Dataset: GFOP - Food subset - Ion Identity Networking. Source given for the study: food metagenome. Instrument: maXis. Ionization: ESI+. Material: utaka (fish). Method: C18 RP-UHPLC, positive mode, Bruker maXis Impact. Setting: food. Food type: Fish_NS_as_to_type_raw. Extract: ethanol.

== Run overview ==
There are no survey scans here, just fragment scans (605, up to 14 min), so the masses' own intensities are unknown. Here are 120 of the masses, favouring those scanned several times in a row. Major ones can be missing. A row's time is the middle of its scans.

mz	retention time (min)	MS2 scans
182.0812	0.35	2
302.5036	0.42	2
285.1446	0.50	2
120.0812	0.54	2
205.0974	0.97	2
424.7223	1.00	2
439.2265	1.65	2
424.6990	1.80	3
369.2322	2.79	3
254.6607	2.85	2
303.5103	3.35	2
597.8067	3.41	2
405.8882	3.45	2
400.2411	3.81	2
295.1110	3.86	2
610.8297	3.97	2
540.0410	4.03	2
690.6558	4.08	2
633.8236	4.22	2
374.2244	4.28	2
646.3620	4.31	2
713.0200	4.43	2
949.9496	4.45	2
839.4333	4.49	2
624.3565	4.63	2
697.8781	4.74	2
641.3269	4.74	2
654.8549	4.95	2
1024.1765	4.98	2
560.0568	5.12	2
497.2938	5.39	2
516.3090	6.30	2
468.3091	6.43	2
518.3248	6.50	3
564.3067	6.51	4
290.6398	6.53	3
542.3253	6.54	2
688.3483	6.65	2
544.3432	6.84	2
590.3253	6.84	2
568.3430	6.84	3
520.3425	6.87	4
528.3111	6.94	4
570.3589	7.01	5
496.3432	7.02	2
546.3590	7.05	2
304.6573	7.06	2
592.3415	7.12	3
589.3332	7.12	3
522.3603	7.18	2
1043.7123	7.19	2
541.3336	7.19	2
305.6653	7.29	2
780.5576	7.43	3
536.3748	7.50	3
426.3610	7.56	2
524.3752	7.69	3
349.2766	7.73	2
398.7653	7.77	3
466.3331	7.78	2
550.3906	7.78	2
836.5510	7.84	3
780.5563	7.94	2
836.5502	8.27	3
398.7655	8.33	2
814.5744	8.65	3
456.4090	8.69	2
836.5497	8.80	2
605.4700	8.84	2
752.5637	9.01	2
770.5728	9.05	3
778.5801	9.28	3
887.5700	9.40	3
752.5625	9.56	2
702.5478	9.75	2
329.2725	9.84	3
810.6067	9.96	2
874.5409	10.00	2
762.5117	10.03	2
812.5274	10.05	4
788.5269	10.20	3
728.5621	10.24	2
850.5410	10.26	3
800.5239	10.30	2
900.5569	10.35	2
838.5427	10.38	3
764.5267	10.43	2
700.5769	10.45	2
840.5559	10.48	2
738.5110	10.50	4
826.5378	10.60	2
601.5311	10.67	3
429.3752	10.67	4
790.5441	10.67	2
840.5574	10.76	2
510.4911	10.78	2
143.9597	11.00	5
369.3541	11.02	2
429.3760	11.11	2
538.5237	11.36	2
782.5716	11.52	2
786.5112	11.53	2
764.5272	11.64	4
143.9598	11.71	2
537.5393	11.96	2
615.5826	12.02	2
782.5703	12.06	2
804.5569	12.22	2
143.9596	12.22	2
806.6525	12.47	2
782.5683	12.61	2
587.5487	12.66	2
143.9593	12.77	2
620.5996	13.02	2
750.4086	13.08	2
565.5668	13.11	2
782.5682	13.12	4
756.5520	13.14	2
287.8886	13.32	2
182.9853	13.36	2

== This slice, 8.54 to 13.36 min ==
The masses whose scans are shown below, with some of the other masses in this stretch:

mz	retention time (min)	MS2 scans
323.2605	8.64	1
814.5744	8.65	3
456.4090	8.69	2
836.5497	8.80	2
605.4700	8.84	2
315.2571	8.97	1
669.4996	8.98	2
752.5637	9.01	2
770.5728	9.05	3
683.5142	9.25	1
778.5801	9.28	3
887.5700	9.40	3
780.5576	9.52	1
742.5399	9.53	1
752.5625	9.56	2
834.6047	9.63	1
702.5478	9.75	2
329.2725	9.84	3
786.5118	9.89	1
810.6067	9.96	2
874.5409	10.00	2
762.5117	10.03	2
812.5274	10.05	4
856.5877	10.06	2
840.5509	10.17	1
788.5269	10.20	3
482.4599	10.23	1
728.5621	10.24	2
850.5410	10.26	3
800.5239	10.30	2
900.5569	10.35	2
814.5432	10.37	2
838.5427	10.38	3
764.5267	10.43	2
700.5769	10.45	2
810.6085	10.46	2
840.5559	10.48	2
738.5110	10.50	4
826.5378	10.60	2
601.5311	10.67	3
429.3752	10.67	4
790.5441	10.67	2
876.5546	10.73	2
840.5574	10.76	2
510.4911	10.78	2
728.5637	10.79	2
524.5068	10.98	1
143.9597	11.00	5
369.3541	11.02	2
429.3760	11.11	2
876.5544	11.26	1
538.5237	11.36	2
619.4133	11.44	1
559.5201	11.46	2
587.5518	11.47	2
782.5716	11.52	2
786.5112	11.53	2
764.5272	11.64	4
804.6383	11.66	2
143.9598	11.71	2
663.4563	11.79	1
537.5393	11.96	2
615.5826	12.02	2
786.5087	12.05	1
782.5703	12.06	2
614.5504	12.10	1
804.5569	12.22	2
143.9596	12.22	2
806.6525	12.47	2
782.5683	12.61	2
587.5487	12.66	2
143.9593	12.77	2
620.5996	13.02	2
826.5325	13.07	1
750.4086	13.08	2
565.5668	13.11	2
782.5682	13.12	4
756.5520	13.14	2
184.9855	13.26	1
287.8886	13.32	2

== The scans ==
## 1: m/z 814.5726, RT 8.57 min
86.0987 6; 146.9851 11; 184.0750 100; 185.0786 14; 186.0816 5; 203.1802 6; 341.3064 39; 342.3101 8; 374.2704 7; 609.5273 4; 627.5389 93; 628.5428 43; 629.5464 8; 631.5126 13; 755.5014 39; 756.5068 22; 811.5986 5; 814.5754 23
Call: Neutral losses: C3H9N to 755.5014. Fragments with one fitting formula: 86.0987 C5H12N+. Formula: undetermined. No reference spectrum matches.

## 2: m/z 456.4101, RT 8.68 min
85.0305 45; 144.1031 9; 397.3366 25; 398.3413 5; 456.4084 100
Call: The ion is C27H54NO4+. Estimated probability 1.00. Class: Fatty Acyls.
Annotated peaks:
85.0305 C4H5O2+
144.1031 C7H14NO2+
397.3366 C24H45O4+ loss of C3H9N
456.4084 C27H54NO4+ (precursor)

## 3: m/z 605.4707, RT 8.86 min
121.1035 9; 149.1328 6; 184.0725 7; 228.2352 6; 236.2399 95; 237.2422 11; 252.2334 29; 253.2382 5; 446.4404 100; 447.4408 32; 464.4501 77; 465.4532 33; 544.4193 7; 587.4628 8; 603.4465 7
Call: The ion is C32H66N2O6P+. Estimated probability 0.99. Class: Organic phosphoric acids and derivatives.
Annotated peaks:
121.1035 C9H13+
149.1328 C11H17+
184.0725 C5H15NO4P+
228.2352 C14H30NO+
236.2399 C16H30N+
252.2334 C16H30NO+
446.4404 C30H56NO+
464.4501 C30H58NO2+
544.4193 C30H59NO5P+ loss of C2H7NO
587.4628 C32H64N2O5P+ loss of H2O

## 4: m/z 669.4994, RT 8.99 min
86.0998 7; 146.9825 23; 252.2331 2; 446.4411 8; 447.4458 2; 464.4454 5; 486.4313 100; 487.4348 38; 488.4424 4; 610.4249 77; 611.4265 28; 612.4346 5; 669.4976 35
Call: C35H71N2NaO6P+; most likely C35H71N2O6P as [M+Na]+. No structure assigned. Estimated probability 0.97.
Annotated peaks:
610.4249 C32H62NNaO6P+ loss of C3H9N
612.4346 C32H64NNaO6P+ loss of C3H7N
669.4976 C35H71N2NaO6P+ (precursor)

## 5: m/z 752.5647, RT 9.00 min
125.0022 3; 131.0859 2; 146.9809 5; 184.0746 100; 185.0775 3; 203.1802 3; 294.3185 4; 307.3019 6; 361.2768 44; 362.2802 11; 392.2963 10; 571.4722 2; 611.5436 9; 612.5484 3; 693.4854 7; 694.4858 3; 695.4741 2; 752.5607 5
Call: The ion is C43H79NO7P+. Estimated probability 0.98.
Annotated peaks:
184.0746 C5H15NO4P+
294.3185 C20H40N+
307.3019 C21H39O+
361.2768 C23H37O3+
611.5436 C41H71O3+
693.4854 C40H70O7P+ loss of C3H9N
752.5607 C43H79NO7P+ (precursor)

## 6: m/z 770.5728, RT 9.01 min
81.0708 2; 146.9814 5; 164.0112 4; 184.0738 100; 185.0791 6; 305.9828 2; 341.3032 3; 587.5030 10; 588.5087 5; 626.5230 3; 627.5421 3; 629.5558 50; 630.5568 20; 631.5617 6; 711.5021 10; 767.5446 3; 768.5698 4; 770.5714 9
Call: The ion is C43H81NO8P+. Estimated probability 1.00. Class: Glycerophospholipids.
Annotated peaks:
184.0738 C5H15NO4P+
629.5558 C41H73O4+
711.5021 C40H72O8P+ loss of C3H9N

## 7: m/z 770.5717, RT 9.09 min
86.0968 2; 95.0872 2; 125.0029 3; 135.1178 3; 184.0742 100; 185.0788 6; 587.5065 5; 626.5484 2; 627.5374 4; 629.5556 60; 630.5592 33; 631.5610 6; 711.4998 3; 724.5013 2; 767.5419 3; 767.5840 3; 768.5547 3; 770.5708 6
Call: The ion is C43H81NO8P+. Estimated probability 1.00. Class: Glycerophospholipids.
Annotated peaks:
184.0742 C5H15NO4P+
629.5556 C41H73O4+
630.5592 C37H77NO4P+
770.5708 C43H81NO8P+ (precursor)

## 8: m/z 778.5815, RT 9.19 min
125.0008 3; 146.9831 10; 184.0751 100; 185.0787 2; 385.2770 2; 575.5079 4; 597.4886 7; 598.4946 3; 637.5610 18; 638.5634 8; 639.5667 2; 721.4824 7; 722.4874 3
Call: The ion is C45H81NO7P+. Estimated probability 0.91.
Annotated peaks:
575.5079 C37H67O4+
637.5610 C43H73O3+

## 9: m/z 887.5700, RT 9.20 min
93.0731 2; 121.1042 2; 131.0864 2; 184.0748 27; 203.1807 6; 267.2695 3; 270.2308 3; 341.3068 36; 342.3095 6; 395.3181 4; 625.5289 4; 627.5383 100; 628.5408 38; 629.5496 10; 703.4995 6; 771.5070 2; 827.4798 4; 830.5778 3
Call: C47H84O13P+; most likely C47H83O13P as [M+H]+. No structure assigned. Estimated probability 0.97. Class: Glycerophospholipids.
Annotated peaks:
203.1807 C15H23+
341.3068 C21H41O3+

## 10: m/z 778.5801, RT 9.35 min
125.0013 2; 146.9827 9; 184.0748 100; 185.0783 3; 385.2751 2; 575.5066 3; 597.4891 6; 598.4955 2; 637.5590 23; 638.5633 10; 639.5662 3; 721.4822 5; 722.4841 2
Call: The ion is C45H81NO7P+. Estimated probability 0.91. Class: Glycerophospholipids.
Annotated peaks:
184.0748 C5H15NO4P+
637.5590 C43H73O3+

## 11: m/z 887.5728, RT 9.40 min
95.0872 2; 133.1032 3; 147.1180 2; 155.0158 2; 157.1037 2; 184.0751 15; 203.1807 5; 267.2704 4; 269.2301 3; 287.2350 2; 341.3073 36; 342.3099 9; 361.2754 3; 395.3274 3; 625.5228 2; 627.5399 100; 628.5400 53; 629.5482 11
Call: C47H84O13P+; most likely C47H83O13P as [M+H]+. No structure assigned. Estimated probability 0.99.
Annotated peaks:
203.1807 C15H23+
267.2704 C18H35O+
341.3073 C21H41O3+
627.5399 C41H71O4+

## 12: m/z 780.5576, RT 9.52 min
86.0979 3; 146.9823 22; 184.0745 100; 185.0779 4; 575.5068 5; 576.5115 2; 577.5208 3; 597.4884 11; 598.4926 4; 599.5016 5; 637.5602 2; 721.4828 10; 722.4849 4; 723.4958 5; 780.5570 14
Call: Best ion formula, uncertain: C42H80NNaO8P+. Estimated probability 0.62.
Annotated peaks:
146.9823 C2H5NaO4P+
721.4828 C39H71NaO8P+ loss of C3H9N
723.4958 C39H73NaO8P+ loss of C3H7N
780.5570 C42H80NNaO8P+ (precursor)

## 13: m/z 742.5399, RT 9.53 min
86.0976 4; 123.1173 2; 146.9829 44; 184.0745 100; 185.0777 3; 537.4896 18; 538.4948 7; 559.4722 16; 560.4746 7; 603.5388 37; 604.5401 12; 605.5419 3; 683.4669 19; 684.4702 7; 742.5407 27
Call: Best ion formula, uncertain: C39H78NNaO8P+. Estimated probability 0.82.
Annotated peaks:
86.0976 C5H12N+
146.9829 C2H5NaO4P+
603.5388 C37H72NaO4+
683.4669 C36H69NaO8P+ loss of C3H9N
742.5407 C39H78NNaO8P+ (precursor)

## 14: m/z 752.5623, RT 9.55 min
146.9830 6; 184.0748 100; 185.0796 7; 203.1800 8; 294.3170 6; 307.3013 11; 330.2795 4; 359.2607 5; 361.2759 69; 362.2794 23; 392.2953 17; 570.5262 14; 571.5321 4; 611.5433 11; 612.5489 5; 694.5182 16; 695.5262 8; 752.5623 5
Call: The ion is C43H79NO7P+. Estimated probability 0.99. Class: Glycerophospholipids.
Annotated peaks:
184.0748 C5H15NO4P+
203.1800 C15H23+
294.3170 C20H40N+
307.3013 C21H39O+
330.2795 C22H36NO+
359.2607 C23H35O3+
361.2759 C23H37O3+
611.5433 C41H71O3+
694.5182 C40H73NO6P+ loss of C3H6O
752.5623 C43H79NO7P+ (precursor)

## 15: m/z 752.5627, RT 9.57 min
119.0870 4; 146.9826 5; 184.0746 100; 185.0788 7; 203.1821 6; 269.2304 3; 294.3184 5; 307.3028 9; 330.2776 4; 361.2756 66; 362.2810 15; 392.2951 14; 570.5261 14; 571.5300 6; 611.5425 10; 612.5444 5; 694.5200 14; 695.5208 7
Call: The ion is C43H79NO7P+. Estimated probability 0.98.
Annotated peaks:
184.0746 C5H15NO4P+
203.1821 C15H23+
294.3184 C20H40N+
307.3028 C21H39O+
361.2756 C23H37O3+
611.5425 C41H71O3+
694.5200 C40H73NO6P+ loss of C3H6O

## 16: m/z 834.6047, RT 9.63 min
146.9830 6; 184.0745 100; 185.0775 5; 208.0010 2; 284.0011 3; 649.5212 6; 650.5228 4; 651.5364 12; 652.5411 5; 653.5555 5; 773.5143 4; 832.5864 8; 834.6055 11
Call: Lipid PC 40:6 (C48H84NO8P, [M+H]+); chains and positions are not fixed. Estimated probability 0.94.
Annotated peaks:
184.0745 C5H15NO4P+
834.6055 C48H85NO8P+ (precursor)

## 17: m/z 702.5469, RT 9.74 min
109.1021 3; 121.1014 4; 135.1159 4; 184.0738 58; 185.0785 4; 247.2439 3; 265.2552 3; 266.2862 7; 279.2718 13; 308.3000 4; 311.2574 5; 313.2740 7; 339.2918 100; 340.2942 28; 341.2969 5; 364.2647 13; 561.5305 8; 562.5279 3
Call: The ion is C39H77NO7P+. Estimated probability 1.00.
Annotated peaks:
184.0738 C5H15NO4P+
266.2862 C18H36N+
279.2718 C19H35O+
311.2574 C19H35O3+
313.2740 C19H37O3+
339.2918 C21H39O3+
561.5305 C37H69O3+

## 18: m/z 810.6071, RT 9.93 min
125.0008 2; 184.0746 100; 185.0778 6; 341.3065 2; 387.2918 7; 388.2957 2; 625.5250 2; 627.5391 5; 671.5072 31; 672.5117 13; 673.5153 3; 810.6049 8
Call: Lipid: PC 38:4 (C46H84NO8P, [M+H]+).
Annotated peaks:
184.0746 C5H15NO4P+
387.2918 C25H39O3+
627.5391 C41H71O4+
671.5072 C38H72O7P+
810.6049 C46H85NO8P+ (precursor)

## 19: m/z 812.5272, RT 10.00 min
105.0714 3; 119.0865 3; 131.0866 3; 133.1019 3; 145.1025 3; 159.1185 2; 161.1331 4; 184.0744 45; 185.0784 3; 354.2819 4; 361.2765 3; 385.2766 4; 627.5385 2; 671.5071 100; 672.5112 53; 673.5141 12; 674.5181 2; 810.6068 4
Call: The ion is C47H75NO8P+. Estimated probability 0.99. Class: Glycerophospholipids.
Annotated peaks:
161.1331 C12H17+
184.0744 C5H15NO4P+
671.5071 C45H67O4+

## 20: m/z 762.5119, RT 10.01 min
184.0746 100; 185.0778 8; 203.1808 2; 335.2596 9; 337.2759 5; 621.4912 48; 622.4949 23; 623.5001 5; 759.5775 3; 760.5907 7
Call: The ion is C43H73NO8P+. Estimated probability 0.98.
Annotated peaks:
184.0746 C5H15NO4P+
335.2596 C21H35O3+
337.2759 C21H37O3+
621.4912 C41H65O4+

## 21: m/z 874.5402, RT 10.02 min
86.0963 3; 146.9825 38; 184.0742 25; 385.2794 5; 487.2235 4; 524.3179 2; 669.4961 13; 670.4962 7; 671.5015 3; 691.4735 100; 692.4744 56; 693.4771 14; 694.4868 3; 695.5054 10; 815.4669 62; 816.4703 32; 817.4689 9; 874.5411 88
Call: Lipid PC 42:11 (C50H78NO8P, [M+Na]+); chains and positions are not fixed. Estimated probability 0.97.
Annotated peaks:
146.9825 C2H5NaO4P+
815.4669 C47H69NaO8P+ loss of C3H9N
816.4703 C46H68NNaO8P+ loss of C4H10
874.5411 C50H78NNaO8P+ (precursor)

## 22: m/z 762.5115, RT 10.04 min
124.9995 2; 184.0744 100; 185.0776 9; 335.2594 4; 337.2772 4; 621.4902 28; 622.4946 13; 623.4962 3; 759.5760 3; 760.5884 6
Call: The ion is C43H73NO8P+. This scan alone may not settle the call. Estimated probability 0.94.
Annotated peaks:
184.0744 C5H15NO4P+

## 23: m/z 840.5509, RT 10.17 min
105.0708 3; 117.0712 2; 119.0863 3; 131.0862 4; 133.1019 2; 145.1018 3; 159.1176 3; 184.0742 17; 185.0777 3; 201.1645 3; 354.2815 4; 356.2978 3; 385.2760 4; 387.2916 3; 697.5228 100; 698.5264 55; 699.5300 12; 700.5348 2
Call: Best ion formula, uncertain: C49H79NO8P+. Estimated probability 0.86.
Annotated peaks:
131.0862 C10H11+
184.0742 C5H15NO4P+

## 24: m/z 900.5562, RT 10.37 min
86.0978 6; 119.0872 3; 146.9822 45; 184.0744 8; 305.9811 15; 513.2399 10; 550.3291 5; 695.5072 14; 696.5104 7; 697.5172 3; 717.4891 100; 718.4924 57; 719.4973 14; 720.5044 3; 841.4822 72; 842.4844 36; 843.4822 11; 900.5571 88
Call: Probably PC 44:12, C52H80NO8P, as [M+Na]+. Estimated probability 0.85.
Annotated peaks:
86.0978 C5H12N+
146.9822 C2H5NaO4P+
841.4822 C49H71NaO8P+ loss of C3H9N
900.5571 C52H80NNaO8P+ (precursor)

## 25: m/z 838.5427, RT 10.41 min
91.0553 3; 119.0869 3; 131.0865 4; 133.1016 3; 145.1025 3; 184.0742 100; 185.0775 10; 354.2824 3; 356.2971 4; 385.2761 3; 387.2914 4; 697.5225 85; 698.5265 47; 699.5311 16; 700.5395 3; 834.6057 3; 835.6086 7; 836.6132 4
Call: Best ion formula, uncertain: C49H77NO8P+. Estimated probability 0.57.
Annotated peaks:
131.0865 C10H11+
184.0742 C5H15NO4P+
356.2971 C24H38NO+

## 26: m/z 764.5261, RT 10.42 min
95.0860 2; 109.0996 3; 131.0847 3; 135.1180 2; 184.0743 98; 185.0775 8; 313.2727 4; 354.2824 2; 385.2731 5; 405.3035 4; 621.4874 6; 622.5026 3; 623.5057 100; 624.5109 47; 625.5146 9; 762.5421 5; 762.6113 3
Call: The ion is C43H75NO8P+. Estimated probability 0.99.
Annotated peaks:
184.0743 C5H15NO4P+
313.2727 C19H37O3+
405.3035 C25H41O4+

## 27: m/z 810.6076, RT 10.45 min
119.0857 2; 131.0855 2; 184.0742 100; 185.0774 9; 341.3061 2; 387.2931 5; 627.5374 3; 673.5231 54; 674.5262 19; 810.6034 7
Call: [M+H]+ of PC 38:4, C46H84NO8P (rule-based lipid annotation).
Annotated peaks:
184.0742 C5H15NO4P+
387.2931 C25H39O3+
810.6034 C46H85NO8P+ (precursor)

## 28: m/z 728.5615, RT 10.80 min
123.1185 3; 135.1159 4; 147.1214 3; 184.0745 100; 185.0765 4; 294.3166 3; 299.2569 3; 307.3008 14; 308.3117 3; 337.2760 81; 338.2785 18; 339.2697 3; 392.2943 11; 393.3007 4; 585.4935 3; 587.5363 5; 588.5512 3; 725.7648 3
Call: The ion is C41H79NO7P+. Estimated probability 1.00.
Annotated peaks:
184.0745 C5H15NO4P+
307.3008 C21H39O+
337.2760 C21H37O3+

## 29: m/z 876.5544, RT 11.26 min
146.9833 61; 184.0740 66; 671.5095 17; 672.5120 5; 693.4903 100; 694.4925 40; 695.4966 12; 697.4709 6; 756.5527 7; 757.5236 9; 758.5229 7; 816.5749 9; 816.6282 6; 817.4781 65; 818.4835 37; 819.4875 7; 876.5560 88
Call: C50H80NNaO8P+; most likely C50H80NO8P as [M+Na]+. No structure assigned. Estimated probability 0.93.
Annotated peaks:
817.4781 C47H71NaO8P+ loss of C3H9N
818.4835 C46H70NNaO8P+ loss of C4H10
876.5560 C50H80NNaO8P+ (precursor)

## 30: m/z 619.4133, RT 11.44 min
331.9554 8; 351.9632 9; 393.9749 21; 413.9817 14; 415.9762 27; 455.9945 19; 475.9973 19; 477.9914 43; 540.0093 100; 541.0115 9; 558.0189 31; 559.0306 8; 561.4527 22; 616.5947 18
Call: Best ion formula, uncertain: C30H60NaO11+. Some main peaks are unassigned, so the spectrum may be mixed.

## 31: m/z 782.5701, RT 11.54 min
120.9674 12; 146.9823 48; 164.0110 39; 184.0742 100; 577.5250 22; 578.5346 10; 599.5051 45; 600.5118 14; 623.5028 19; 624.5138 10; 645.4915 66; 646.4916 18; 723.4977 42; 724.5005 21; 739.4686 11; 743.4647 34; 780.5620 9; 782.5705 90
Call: Best ion formula, uncertain: C42H82NNaO8P+. This scan alone may not settle the call. Estimated probability 0.72.
Annotated peaks:
146.9823 C2H5NaO4P+
723.4977 C39H73NaO8P+ loss of C3H9N
724.5005 C38H72NNaO8P+ loss of C4H10
782.5705 C42H82NNaO8P+ (precursor)

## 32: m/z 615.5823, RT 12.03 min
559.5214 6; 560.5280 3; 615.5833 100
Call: [M+Na]+ of C38H76N2O2; a weak lead is CCCCCCCCCCCCCCCCCC(=O)NCCNC(=O)CCCCCCCCCCCCCCCCC or something close to it. Estimated probability 0.66. Class: Fatty Acyls. This ion alone may not settle the call.
Annotated peaks:
559.5214 C34H68N2NaO2+ loss of C4H8
615.5833 C38H76N2NaO2+ (precursor)

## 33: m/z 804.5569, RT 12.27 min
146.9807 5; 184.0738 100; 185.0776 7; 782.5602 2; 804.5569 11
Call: Lipid PC 38:7 (C46H78NO8P, [M+H]+); chains and positions are not fixed. Estimated probability 0.99.
Annotated peaks:
184.0738 C5H15NO4P+
804.5569 C46H79NO8P+ (precursor)

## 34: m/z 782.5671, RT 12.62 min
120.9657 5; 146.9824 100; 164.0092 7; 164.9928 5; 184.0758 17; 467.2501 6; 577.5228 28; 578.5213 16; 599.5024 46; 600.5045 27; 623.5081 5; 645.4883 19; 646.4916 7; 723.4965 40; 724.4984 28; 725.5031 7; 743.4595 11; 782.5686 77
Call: C42H82NNaO8P+; most likely C42H82NO8P as [M+Na]+. No structure assigned. Estimated probability 0.93.
Annotated peaks:
146.9824 C2H5NaO4P+
164.0092 C2H8NNaO4P+
164.9928 C2H7NaO5P+
600.5045 C36H67NNaO4+
723.4965 C39H73NaO8P+ loss of C3H9N
724.4984 C38H72NNaO8P+ loss of C4H10
782.5686 C42H82NNaO8P+ (precursor)

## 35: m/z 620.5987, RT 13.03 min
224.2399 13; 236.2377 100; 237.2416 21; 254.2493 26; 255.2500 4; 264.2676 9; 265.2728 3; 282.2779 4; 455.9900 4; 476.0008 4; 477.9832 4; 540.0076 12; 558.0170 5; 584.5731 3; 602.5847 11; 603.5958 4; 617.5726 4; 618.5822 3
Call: Tentatively the lipid Cer 40:2;O2 (C40H77NO3, [M+H]+). Estimated probability 0.54.
Annotated peaks:
224.2399 C15H30N+
236.2377 C16H30N+
254.2493 C16H32NO+
264.2676 C18H34N+
602.5847 C40H76NO2+ loss of H2O

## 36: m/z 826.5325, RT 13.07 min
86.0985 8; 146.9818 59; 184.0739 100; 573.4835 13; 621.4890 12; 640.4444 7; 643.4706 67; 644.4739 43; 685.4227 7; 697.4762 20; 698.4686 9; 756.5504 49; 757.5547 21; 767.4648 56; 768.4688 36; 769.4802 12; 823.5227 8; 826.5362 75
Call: The ion is C46H78NNaO8P+. Estimated probability 0.90.
Annotated peaks:
86.0985 C5H12N+
146.9818 C2H5NaO4P+
767.4648 C43H69NaO8P+ loss of C3H9N
768.4688 C42H68NNaO8P+ loss of C4H10
769.4802 C43H71NaO8P+ loss of C3H7N
826.5362 C46H78NNaO8P+ (precursor)

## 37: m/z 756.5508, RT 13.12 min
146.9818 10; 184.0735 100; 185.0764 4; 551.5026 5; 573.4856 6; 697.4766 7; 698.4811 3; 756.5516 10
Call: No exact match. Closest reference: PC 36:1 ([M+Na]+ 810.5983), shifted by -54.0470 (-C4H6). So [M+Na]+ of C40H80NO8P. The scaffold is a hypothesis.
Annotated peaks:
146.9818 C2H5NaO4P+
697.4766 C37H71NaO8P+ loss of C3H9N
756.5516 C40H80NNaO8P+ (precursor)

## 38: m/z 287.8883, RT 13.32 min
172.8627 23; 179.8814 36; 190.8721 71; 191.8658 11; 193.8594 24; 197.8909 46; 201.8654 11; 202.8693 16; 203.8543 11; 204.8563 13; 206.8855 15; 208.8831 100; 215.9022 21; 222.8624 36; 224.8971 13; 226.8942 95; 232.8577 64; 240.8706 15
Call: Likely inorganic or metal-containing ion. Estimated probability 0.80.

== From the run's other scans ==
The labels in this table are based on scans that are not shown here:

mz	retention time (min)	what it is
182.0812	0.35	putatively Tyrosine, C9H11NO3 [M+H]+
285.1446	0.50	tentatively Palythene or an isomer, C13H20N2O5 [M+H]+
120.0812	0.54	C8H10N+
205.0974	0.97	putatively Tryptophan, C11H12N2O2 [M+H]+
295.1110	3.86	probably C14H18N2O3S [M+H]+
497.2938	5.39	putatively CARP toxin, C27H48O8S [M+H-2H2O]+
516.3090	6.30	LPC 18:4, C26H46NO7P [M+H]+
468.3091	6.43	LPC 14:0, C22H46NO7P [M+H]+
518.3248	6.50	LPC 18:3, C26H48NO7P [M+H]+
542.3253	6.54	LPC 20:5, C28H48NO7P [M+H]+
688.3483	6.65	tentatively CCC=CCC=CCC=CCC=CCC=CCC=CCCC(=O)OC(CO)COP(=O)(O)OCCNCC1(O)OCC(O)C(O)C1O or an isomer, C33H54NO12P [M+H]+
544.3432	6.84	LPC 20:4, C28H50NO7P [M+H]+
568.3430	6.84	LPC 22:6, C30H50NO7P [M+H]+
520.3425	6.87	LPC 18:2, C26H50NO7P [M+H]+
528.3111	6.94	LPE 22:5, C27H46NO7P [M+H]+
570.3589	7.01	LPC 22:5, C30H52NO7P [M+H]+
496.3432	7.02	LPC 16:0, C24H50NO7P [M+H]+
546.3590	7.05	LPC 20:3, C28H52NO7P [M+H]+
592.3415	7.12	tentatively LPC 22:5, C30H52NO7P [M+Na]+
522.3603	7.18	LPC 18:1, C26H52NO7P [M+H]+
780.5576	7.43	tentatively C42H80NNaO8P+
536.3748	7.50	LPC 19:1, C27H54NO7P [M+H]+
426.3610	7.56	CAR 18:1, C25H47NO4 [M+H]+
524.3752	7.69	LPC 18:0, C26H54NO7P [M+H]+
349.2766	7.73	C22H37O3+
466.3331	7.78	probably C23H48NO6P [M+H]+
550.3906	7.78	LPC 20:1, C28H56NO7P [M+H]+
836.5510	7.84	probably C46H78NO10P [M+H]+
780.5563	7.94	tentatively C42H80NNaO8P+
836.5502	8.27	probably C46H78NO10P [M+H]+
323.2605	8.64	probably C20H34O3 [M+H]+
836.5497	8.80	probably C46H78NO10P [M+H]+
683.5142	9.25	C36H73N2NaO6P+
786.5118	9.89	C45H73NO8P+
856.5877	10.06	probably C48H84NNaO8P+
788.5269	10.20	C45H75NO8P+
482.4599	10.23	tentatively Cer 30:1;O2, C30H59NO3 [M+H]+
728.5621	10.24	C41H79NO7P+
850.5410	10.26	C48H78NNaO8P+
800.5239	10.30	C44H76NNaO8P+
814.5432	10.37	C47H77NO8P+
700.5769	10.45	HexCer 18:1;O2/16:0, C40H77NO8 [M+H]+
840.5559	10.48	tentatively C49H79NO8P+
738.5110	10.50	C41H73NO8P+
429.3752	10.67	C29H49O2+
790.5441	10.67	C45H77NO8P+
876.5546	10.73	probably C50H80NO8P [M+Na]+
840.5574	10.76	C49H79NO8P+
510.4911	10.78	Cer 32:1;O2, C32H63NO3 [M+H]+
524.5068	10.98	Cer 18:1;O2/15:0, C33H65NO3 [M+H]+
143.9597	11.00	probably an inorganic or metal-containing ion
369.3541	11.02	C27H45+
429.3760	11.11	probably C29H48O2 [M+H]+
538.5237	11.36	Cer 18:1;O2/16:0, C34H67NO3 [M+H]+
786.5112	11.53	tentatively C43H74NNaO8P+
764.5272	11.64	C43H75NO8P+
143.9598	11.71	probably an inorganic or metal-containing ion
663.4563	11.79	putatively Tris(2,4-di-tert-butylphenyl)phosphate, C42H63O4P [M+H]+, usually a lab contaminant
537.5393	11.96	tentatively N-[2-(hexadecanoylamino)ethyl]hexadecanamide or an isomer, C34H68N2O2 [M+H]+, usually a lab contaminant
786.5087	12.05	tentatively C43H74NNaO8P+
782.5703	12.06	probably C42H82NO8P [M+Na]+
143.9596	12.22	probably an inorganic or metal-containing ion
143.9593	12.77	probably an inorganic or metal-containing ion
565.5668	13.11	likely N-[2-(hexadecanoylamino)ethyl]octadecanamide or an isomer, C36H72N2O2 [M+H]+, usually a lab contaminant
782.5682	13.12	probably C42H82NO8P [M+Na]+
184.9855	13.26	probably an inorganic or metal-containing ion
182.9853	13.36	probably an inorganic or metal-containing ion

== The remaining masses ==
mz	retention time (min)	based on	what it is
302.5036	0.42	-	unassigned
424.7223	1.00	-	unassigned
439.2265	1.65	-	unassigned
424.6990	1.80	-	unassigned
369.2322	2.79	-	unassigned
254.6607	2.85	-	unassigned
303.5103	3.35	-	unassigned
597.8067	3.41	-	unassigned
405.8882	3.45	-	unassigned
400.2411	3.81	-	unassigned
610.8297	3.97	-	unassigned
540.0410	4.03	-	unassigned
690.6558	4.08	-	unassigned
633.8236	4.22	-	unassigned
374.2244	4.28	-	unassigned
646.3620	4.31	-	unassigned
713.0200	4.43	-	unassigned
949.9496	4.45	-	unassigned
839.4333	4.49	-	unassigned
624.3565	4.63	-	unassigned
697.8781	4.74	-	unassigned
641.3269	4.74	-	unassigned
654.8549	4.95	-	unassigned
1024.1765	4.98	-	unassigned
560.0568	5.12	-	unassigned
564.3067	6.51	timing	probably [M+Na]+ of the molecule that gives 542.3253 (LPC 20:5)
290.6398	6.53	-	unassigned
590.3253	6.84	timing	probably [M+Na]+ of the molecule that gives 568.3430 (LPC 22:6)
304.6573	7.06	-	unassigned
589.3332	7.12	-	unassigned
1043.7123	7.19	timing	probably [2M+H]+ of the molecule that gives 522.3603 (LPC 18:1)
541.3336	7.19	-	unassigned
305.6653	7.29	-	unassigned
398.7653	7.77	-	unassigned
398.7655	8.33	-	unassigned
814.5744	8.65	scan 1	unassigned
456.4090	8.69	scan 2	C27H54NO4+
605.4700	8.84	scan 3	C32H66N2O6P+
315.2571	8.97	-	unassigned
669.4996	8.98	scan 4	probably C35H71N2O6P [M+Na]+
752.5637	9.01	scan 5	C43H79NO7P+
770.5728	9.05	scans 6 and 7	C43H81NO8P+
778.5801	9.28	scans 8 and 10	C45H81NO7P+
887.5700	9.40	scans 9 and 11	probably C47H83O13P [M+H]+
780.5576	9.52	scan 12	tentatively C42H80NNaO8P+
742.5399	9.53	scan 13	tentatively C39H78NNaO8P+
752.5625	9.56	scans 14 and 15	C43H79NO7P+
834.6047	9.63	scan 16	PC 40:6, C48H84NO8P [M+H]+
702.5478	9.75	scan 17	C39H77NO7P+
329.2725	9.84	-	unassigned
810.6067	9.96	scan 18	PC 38:4, C46H84NO8P [M+H]+
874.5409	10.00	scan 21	PC 42:11, C50H78NO8P [M+Na]+
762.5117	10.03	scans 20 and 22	C43H73NO8P+
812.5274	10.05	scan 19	C47H75NO8P+
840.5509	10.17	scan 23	tentatively C49H79NO8P+
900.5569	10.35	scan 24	likely PC 44:12, C52H80NO8P [M+Na]+
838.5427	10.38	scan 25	tentatively C49H77NO8P+
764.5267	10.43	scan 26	C43H75NO8P+
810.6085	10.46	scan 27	PC 38:4, C46H84NO8P [M+H]+
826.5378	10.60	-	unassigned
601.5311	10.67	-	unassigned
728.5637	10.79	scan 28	C41H79NO7P+
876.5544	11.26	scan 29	probably C50H80NO8P [M+Na]+
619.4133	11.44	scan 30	tentatively C30H60NaO11+ (the spectrum may be mixed)
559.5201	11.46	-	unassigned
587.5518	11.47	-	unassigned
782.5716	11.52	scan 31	tentatively C42H82NNaO8P+
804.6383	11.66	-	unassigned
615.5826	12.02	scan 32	tentatively CCCCCCCCCCCCCCCCCC(=O)NCCNC(=O)CCCCCCCCCCCCCCCCC or an isomer, C38H76N2O2 [M+Na]+, usually a lab contaminant
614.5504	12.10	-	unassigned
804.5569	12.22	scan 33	PC 38:7, C46H78NO8P [M+H]+
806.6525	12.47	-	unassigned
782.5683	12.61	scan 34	probably C42H82NO8P [M+Na]+
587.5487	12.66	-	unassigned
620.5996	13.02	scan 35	tentatively Cer 40:2;O2, C40H77NO3 [M+H]+
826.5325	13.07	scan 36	C46H78NNaO8P+
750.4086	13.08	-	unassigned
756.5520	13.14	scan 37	probably C40H80NO8P [M+Na]+
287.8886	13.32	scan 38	probably an inorganic or metal-containing ion

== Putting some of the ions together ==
- At 6.54 min, 2 masses probably come from one molecule, LPC 20:5 (C28H48NO7P): 542.3253 [M+H]+ and 564.3067 [M+Na]+.
- At 6.84 min, 2 masses probably come from one molecule, LPC 22:6 (C30H50NO7P): 568.3430 [M+H]+ and 590.3253 [M+Na]+.
- At 7.18 min, 2 masses probably come from one molecule, LPC 18:1 (C26H52NO7P): 522.3603 [M+H]+ and 1043.7123 [2M+H]+.